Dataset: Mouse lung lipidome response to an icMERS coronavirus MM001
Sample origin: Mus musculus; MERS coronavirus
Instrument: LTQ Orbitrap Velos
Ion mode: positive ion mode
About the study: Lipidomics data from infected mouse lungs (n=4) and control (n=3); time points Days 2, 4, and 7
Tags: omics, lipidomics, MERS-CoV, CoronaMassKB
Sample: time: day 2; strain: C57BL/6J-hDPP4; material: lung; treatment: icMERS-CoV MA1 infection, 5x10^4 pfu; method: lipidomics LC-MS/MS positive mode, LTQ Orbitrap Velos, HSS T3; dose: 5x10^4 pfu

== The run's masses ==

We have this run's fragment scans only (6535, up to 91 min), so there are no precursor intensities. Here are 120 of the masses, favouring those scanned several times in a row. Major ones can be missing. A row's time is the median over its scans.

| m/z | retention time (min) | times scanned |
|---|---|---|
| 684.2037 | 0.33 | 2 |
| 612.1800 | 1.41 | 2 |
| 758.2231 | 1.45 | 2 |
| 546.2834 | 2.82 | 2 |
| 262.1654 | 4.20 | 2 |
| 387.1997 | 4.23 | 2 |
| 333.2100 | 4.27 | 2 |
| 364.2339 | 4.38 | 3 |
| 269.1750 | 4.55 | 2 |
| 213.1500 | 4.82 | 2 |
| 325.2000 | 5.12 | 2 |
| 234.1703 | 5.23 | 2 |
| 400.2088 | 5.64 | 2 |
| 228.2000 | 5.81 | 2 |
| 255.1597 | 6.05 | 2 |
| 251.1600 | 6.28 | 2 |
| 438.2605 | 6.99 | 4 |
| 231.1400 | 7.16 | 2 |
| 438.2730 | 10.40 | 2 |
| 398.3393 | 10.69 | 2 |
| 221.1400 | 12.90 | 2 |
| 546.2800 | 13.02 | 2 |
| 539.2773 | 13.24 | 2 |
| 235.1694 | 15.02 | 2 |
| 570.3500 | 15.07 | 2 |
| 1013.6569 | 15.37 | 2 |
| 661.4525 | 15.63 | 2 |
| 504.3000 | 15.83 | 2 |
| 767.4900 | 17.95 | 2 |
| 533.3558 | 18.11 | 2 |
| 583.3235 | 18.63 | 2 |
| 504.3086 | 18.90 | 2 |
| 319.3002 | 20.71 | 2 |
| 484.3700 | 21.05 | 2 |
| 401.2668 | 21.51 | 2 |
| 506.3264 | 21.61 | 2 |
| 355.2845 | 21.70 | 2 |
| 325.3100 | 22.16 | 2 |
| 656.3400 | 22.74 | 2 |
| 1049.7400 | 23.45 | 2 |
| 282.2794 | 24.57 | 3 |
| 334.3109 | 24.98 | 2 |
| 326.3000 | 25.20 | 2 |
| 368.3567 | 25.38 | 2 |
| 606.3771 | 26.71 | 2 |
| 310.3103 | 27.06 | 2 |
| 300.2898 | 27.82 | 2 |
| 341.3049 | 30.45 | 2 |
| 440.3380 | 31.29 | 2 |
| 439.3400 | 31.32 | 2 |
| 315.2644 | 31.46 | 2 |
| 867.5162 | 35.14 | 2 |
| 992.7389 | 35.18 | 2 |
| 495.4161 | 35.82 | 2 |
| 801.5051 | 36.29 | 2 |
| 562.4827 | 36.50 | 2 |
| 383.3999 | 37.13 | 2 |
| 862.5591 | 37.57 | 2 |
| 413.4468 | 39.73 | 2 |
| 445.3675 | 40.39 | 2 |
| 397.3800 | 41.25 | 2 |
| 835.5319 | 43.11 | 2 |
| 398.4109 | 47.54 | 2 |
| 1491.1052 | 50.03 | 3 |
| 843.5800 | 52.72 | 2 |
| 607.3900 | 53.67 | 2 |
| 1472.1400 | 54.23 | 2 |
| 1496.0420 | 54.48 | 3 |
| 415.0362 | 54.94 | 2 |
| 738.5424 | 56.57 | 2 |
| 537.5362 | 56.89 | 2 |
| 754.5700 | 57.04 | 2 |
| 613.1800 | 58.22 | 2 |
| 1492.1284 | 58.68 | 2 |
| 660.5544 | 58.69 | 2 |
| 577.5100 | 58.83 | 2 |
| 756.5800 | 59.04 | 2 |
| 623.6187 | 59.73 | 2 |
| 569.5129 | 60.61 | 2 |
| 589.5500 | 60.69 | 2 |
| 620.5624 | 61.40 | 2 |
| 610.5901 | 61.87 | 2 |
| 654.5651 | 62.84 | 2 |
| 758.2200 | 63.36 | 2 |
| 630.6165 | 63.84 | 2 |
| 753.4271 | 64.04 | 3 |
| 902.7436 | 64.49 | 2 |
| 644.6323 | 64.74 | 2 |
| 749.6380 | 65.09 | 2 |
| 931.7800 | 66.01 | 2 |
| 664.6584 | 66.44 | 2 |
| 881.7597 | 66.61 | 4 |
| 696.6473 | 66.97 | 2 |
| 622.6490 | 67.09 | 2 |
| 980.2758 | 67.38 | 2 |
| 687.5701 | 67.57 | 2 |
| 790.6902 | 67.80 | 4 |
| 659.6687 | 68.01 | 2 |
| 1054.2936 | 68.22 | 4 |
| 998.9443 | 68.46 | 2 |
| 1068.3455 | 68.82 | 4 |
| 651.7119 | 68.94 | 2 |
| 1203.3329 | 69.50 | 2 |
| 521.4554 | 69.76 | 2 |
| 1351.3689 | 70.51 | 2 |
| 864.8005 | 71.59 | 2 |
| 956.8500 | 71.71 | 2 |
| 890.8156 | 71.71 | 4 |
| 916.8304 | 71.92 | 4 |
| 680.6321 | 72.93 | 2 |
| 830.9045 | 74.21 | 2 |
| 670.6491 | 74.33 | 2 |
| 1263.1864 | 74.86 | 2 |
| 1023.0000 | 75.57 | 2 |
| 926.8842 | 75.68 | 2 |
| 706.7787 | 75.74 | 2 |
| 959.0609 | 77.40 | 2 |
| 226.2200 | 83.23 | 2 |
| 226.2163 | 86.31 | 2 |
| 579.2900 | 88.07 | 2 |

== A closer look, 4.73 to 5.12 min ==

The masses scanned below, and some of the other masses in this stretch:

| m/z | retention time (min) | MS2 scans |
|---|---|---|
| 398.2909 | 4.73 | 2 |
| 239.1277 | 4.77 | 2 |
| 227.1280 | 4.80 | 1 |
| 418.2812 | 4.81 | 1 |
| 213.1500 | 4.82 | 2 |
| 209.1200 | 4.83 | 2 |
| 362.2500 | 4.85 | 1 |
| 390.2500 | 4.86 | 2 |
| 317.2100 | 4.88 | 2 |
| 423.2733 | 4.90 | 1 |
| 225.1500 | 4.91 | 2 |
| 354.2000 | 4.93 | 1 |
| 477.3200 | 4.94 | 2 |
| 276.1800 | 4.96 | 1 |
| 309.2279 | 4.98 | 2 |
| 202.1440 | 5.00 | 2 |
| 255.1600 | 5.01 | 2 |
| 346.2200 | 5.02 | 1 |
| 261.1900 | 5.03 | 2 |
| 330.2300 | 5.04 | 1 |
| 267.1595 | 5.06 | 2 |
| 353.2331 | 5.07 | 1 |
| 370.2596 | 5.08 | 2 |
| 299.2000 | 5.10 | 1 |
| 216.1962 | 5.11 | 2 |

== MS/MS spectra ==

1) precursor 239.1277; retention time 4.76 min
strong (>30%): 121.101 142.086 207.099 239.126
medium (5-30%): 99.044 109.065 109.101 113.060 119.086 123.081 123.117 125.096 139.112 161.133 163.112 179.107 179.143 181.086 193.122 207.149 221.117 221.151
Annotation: Ion C13H19O4+, likely [M+H]+ of C13H18O4; structure open.
Annotated peaks:
- 239.126 precursor
- 221.117 C13H17O3+ (loss of H2O)
- 193.122 C12H17O2+ (loss of CH2O2)
- 181.086 C10H13O3+ (loss of C3H6O)
- 179.107 C11H15O2+ (loss of C2H4O2)
- 163.112 C11H15O+ (loss of C2H4O3)
- 161.133 C12H17+ (loss of CH2O4)
- 139.112 C9H15O+
- 125.096 C8H13O+
- 123.117 C9H15+
- 123.081 C8H11O+
- 121.101 C9H13+
- 119.086 C9H11+
- 113.060 C6H9O2+
- 109.101 C8H13+
- 109.065 C7H9O+
- 99.044 C5H7O2+

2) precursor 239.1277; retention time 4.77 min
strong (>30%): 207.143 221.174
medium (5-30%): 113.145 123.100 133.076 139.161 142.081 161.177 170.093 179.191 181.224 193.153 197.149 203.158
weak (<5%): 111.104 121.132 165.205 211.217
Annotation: Ion formula C13H19O4+; adduct and structure open. This scan alone may not settle the call. Much of the strong signal is not assigned to this ion.

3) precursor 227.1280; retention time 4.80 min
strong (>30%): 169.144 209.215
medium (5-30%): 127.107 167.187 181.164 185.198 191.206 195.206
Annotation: Ion formula C12H19O4+; adduct and structure open. This scan alone may not settle the call. Much of the strong signal is not assigned to this ion.

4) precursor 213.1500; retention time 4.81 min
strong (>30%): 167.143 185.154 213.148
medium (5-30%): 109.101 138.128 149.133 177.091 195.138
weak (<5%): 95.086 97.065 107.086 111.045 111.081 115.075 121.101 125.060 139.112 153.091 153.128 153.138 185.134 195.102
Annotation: Ion C12H21O3+, likely [M+H]+ of C12H20O3; structure open.
Annotated peaks:
- 213.148 precursor
- 195.138 C12H19O2+ (loss of H2O)
- 185.154 C11H21O2+ (loss of CO)
- 167.143 C11H19O+ (loss of CH2O2)
- 153.128 C10H17O+ (loss of C2H4O2)
- 153.091 C9H13O2+ (loss of C3H8O)
- 149.133 C11H17+ (loss of CH2O2 + H2O)
- 139.112 C9H15O+ (loss of C3H6O2)
- 125.060 C7H9O2+ (loss of C5H12O)
- 121.101 C9H13+ (loss of C3H8O3)
- 115.075 C6H11O2+ (loss of C6H10O)
- 111.081 C7H11O+
- 111.045 C6H7O2+
- 109.101 C8H13+
- 107.086 C8H11+
- 97.065 C6H9O+
- 95.086 C7H11+

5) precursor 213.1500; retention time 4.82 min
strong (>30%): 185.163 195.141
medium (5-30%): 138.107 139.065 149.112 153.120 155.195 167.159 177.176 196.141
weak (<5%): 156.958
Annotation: Best ion formula, uncertain: C12H21O3+. This scan alone may not settle the call. Much of the strong signal is not assigned to this ion.

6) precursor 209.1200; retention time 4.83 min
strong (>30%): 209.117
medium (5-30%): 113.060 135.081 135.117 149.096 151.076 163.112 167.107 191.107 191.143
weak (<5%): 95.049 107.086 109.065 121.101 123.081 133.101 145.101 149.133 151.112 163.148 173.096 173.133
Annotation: Formula: undetermined. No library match.

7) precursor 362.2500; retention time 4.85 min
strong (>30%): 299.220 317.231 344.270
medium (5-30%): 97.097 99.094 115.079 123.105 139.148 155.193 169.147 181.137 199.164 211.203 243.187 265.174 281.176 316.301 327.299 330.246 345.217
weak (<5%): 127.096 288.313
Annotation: Neutral losses: CH3NO to 317.231. Low-mass fragments fit 139.148 C10H19+. Formula: undetermined. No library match.

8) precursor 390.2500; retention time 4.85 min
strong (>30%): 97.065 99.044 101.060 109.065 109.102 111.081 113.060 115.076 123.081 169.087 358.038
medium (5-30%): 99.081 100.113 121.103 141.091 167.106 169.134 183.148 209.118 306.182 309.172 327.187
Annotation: Low-mass fragments fit 121.103 C9H13+, 109.102 C8H13+, 100.113 C6H14N+. Formula: undetermined. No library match.

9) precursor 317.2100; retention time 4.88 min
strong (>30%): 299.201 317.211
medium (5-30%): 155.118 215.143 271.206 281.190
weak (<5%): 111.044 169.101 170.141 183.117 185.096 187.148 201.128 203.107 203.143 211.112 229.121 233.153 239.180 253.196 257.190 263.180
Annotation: Ion formula C20H29O3+; adduct and structure open.
Annotated peaks:
- 317.211 precursor
- 299.201 C20H27O2+ (loss of H2O)
- 281.190 C20H25O+ (loss of 2 H2O)
- 271.206 C19H27O+ (loss of CH2O2)
- 263.180 C20H23+ (loss of 3 H2O)
- 257.190 C18H25O+ (loss of C2H4O2)
- 253.196 C19H25+ (loss of CH2O2 + H2O)
- 239.180 C18H23+ (loss of C2H6O3)
- 233.153 C15H21O2+ (loss of C5H8O)
- 229.121 C15H17O2+ (loss of C5H12O)
- 215.143 C15H19O+
- 203.143 C14H19O+
- 203.107 C13H15O2+
- 201.128 C14H17O+
- 187.148 C14H19+
- 185.096 C13H13O+
- 183.117 C14H15+
- 169.101 C13H13+
- 111.044 C6H7O2+

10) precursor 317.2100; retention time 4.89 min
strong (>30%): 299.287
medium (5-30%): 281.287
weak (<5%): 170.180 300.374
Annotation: Ion formula C20H29O3+; adduct and structure open. This scan alone may not settle the call. Much of the strong signal is not assigned to this ion.

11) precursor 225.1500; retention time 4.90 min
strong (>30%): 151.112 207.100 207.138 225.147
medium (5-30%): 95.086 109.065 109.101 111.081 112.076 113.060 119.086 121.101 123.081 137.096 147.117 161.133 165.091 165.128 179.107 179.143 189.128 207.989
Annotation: Best ion formula, uncertain: C13H21O3+.
Annotated peaks:
- 225.147 precursor
- 207.138 C13H19O2+ (loss of H2O)
- 189.128 C13H17O+ (loss of 2 H2O)
- 179.143 C12H19O+ (loss of CH2O2)
- 179.107 C11H15O2+ (loss of C2H6O)
- 165.128 C11H17O+ (loss of C2H4O2)
- 165.091 C10H13O2+ (loss of C3H8O)
- 161.133 C12H17+ (loss of CH2O2 + H2O)
- 151.112 C10H15O+ (loss of C3H6O2)
- 147.117 C11H15+ (loss of C2H6O3)
- 137.096 C9H13O+ (loss of C4H8O2)
- 123.081 C8H11O+
- 121.101 C9H13+
- 119.086 C9H11+
- 113.060 C6H9O2+
- 111.081 C7H11O+
- 109.101 C8H13+
- 109.065 C7H9O+
- 95.086 C7H11+

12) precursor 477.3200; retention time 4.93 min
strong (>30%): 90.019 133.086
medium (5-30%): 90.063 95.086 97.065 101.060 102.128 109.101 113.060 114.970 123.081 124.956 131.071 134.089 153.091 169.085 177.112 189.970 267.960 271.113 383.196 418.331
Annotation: Low-mass fragments fit 109.101 C8H13+, 102.128 C6H16N+, 95.086 C7H11+. Formula: undetermined. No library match.

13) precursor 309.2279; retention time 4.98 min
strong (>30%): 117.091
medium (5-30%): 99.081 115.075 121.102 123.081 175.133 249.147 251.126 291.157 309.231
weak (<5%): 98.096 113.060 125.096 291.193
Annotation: Ion C15H33O6+, likely [M+H]+ of C15H32O6; structure open.
Annotated peaks:
- 309.231 precursor
- 175.133 C9H19O3+
- 125.096 C8H13O+
- 123.081 C8H11O+
- 121.102 C9H13+
- 117.091 C6H13O2+
- 115.075 C6H11O2+
- 113.060 C6H9O2+
- 99.081 C6H11O+

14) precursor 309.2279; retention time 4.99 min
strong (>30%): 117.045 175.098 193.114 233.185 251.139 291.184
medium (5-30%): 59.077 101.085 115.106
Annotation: Best ion formula, uncertain: C15H33O6+. This scan alone may not settle the call. Much of the strong signal is not assigned to this ion.

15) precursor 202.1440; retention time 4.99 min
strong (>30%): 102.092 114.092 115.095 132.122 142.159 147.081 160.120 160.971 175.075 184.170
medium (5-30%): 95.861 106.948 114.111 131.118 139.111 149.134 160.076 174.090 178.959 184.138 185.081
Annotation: Best ion formula, uncertain: C10H20NO3+. This scan alone may not settle the call.

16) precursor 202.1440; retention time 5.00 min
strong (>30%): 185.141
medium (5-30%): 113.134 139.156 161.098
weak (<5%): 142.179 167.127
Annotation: Best ion formula, uncertain: C10H20NO3+.
Annotated peaks:
- 113.134 C8H17+ (loss of C2H3NO3)

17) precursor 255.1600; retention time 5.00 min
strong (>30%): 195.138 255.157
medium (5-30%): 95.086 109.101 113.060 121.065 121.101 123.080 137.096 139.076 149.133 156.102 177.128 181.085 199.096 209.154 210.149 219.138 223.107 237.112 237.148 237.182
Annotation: Neutral losses: CH2O2 to 209.154, C2H4O2 to 195.138. Low-mass fragments fit 149.133 C11H17+, 121.101 C9H13+, 109.101 C8H13+, 95.086 C7H11+. Formula: undetermined. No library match.

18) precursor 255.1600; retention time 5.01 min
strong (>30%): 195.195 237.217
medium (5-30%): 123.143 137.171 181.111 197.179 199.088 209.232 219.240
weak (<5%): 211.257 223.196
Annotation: Best ion formula, uncertain: C14H23O4+. This scan alone may not settle the call. Much of the strong signal is not assigned to this ion.

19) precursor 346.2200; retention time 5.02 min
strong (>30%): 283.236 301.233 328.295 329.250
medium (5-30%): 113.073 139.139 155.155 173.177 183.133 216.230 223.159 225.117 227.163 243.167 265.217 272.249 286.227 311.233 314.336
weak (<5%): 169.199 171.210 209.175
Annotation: Low-mass fragments fit 173.177 C8H21N4+, 155.155 C9H19N2+. Formula: undetermined. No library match.

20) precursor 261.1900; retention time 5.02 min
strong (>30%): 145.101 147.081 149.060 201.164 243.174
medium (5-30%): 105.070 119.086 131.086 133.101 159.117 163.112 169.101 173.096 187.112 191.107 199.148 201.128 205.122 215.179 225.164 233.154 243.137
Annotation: Formula: undetermined. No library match.

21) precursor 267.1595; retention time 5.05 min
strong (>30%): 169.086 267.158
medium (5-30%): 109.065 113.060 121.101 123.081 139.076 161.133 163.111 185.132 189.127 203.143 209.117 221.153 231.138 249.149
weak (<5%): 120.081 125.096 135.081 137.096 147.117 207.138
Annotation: Ion formula C15H23O4+; adduct and structure open.
Annotated peaks:
- 267.158 precursor
- 249.149 C15H21O3+ (loss of H2O)
- 231.138 C15H19O2+ (loss of 2 H2O)
- 221.153 C14H21O2+ (loss of CH2O2)
- 209.117 C12H17O3+ (loss of C3H6O)
- 207.138 C13H19O2+ (loss of C2H4O2)
- 203.143 C14H19O+ (loss of CH2O2 + H2O)
- 189.127 C13H17O+ (loss of C2H6O3)
- 185.132 C14H17+
- 169.086 C9H13O3+ (loss of C6H10O)
- 163.111 C11H15O+
- 161.133 C12H17+
- 147.117 C11H15+
- 139.076 C8H11O2+
- 137.096 C9H13O+
- 135.081 C9H11O+
- 125.096 C8H13O+
- 123.081 C8H11O+
- 121.101 C9H13+
- 113.060 C6H9O2+
- 109.065 C7H9O+

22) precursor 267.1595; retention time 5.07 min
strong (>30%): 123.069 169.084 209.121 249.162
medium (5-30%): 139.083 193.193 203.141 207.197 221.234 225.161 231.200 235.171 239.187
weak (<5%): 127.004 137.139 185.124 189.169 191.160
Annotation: Ion formula C15H23O4+; adduct and structure open. This scan alone may not settle the call. Much of the strong signal is not assigned to this ion.

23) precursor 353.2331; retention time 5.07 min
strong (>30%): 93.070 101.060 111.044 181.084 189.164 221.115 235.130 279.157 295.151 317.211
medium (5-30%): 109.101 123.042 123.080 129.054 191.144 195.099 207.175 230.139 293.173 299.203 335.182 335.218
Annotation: Best ion formula, uncertain: C20H33O5+.
Annotated peaks:
- 317.211 C20H29O3+ (loss of 2 H2O)
- 293.173 C17H25O4+ (loss of C3H8O)
- 207.175 C14H23O+
- 191.144 C13H19O+
- 189.164 C14H21+
- 129.054 C6H9O3+
- 123.080 C8H11O+
- 111.044 C6H7O2+
- 109.101 C8H13+
- 101.060 C5H9O2+
- 93.070 C7H9+

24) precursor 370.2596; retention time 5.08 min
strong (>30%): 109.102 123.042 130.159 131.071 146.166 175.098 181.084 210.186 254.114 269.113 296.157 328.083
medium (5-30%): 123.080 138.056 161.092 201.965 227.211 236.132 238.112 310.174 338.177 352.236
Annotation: Best ion formula, uncertain: C20H36NO5+. Another ion of the same compound would help confirm this.

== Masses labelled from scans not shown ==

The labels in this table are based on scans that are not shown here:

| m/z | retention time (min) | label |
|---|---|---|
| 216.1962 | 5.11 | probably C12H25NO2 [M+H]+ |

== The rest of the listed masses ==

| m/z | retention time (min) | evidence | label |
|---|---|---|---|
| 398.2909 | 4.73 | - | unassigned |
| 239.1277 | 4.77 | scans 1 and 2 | probably C13H18O4 [M+H]+ |
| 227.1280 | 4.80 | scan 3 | probably C12H19O4+ (the spectrum may be mixed) |
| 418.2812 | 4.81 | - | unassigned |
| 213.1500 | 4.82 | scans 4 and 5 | probably C12H20O3 [M+H]+ |
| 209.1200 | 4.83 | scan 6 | unassigned |
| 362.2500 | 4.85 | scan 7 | unassigned |
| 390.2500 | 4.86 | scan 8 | unassigned |
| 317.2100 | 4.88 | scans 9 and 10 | C20H29O3+ |
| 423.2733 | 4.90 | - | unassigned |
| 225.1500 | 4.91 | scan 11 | tentatively C13H21O3+ |
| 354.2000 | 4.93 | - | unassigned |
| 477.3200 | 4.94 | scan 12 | unassigned |
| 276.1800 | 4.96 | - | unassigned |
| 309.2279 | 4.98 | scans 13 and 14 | probably C15H32O6 [M+H]+ |
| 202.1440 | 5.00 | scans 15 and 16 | tentatively C10H20NO3+ |
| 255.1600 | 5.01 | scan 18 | tentatively C14H23O4+ (the spectrum may be mixed) |
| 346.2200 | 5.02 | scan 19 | unassigned |
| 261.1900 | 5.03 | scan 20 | unassigned |
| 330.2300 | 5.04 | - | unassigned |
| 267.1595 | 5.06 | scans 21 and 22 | C15H23O4+ |
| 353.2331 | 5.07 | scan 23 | tentatively C20H33O5+ |
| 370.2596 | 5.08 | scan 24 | tentatively C20H36NO5+ |
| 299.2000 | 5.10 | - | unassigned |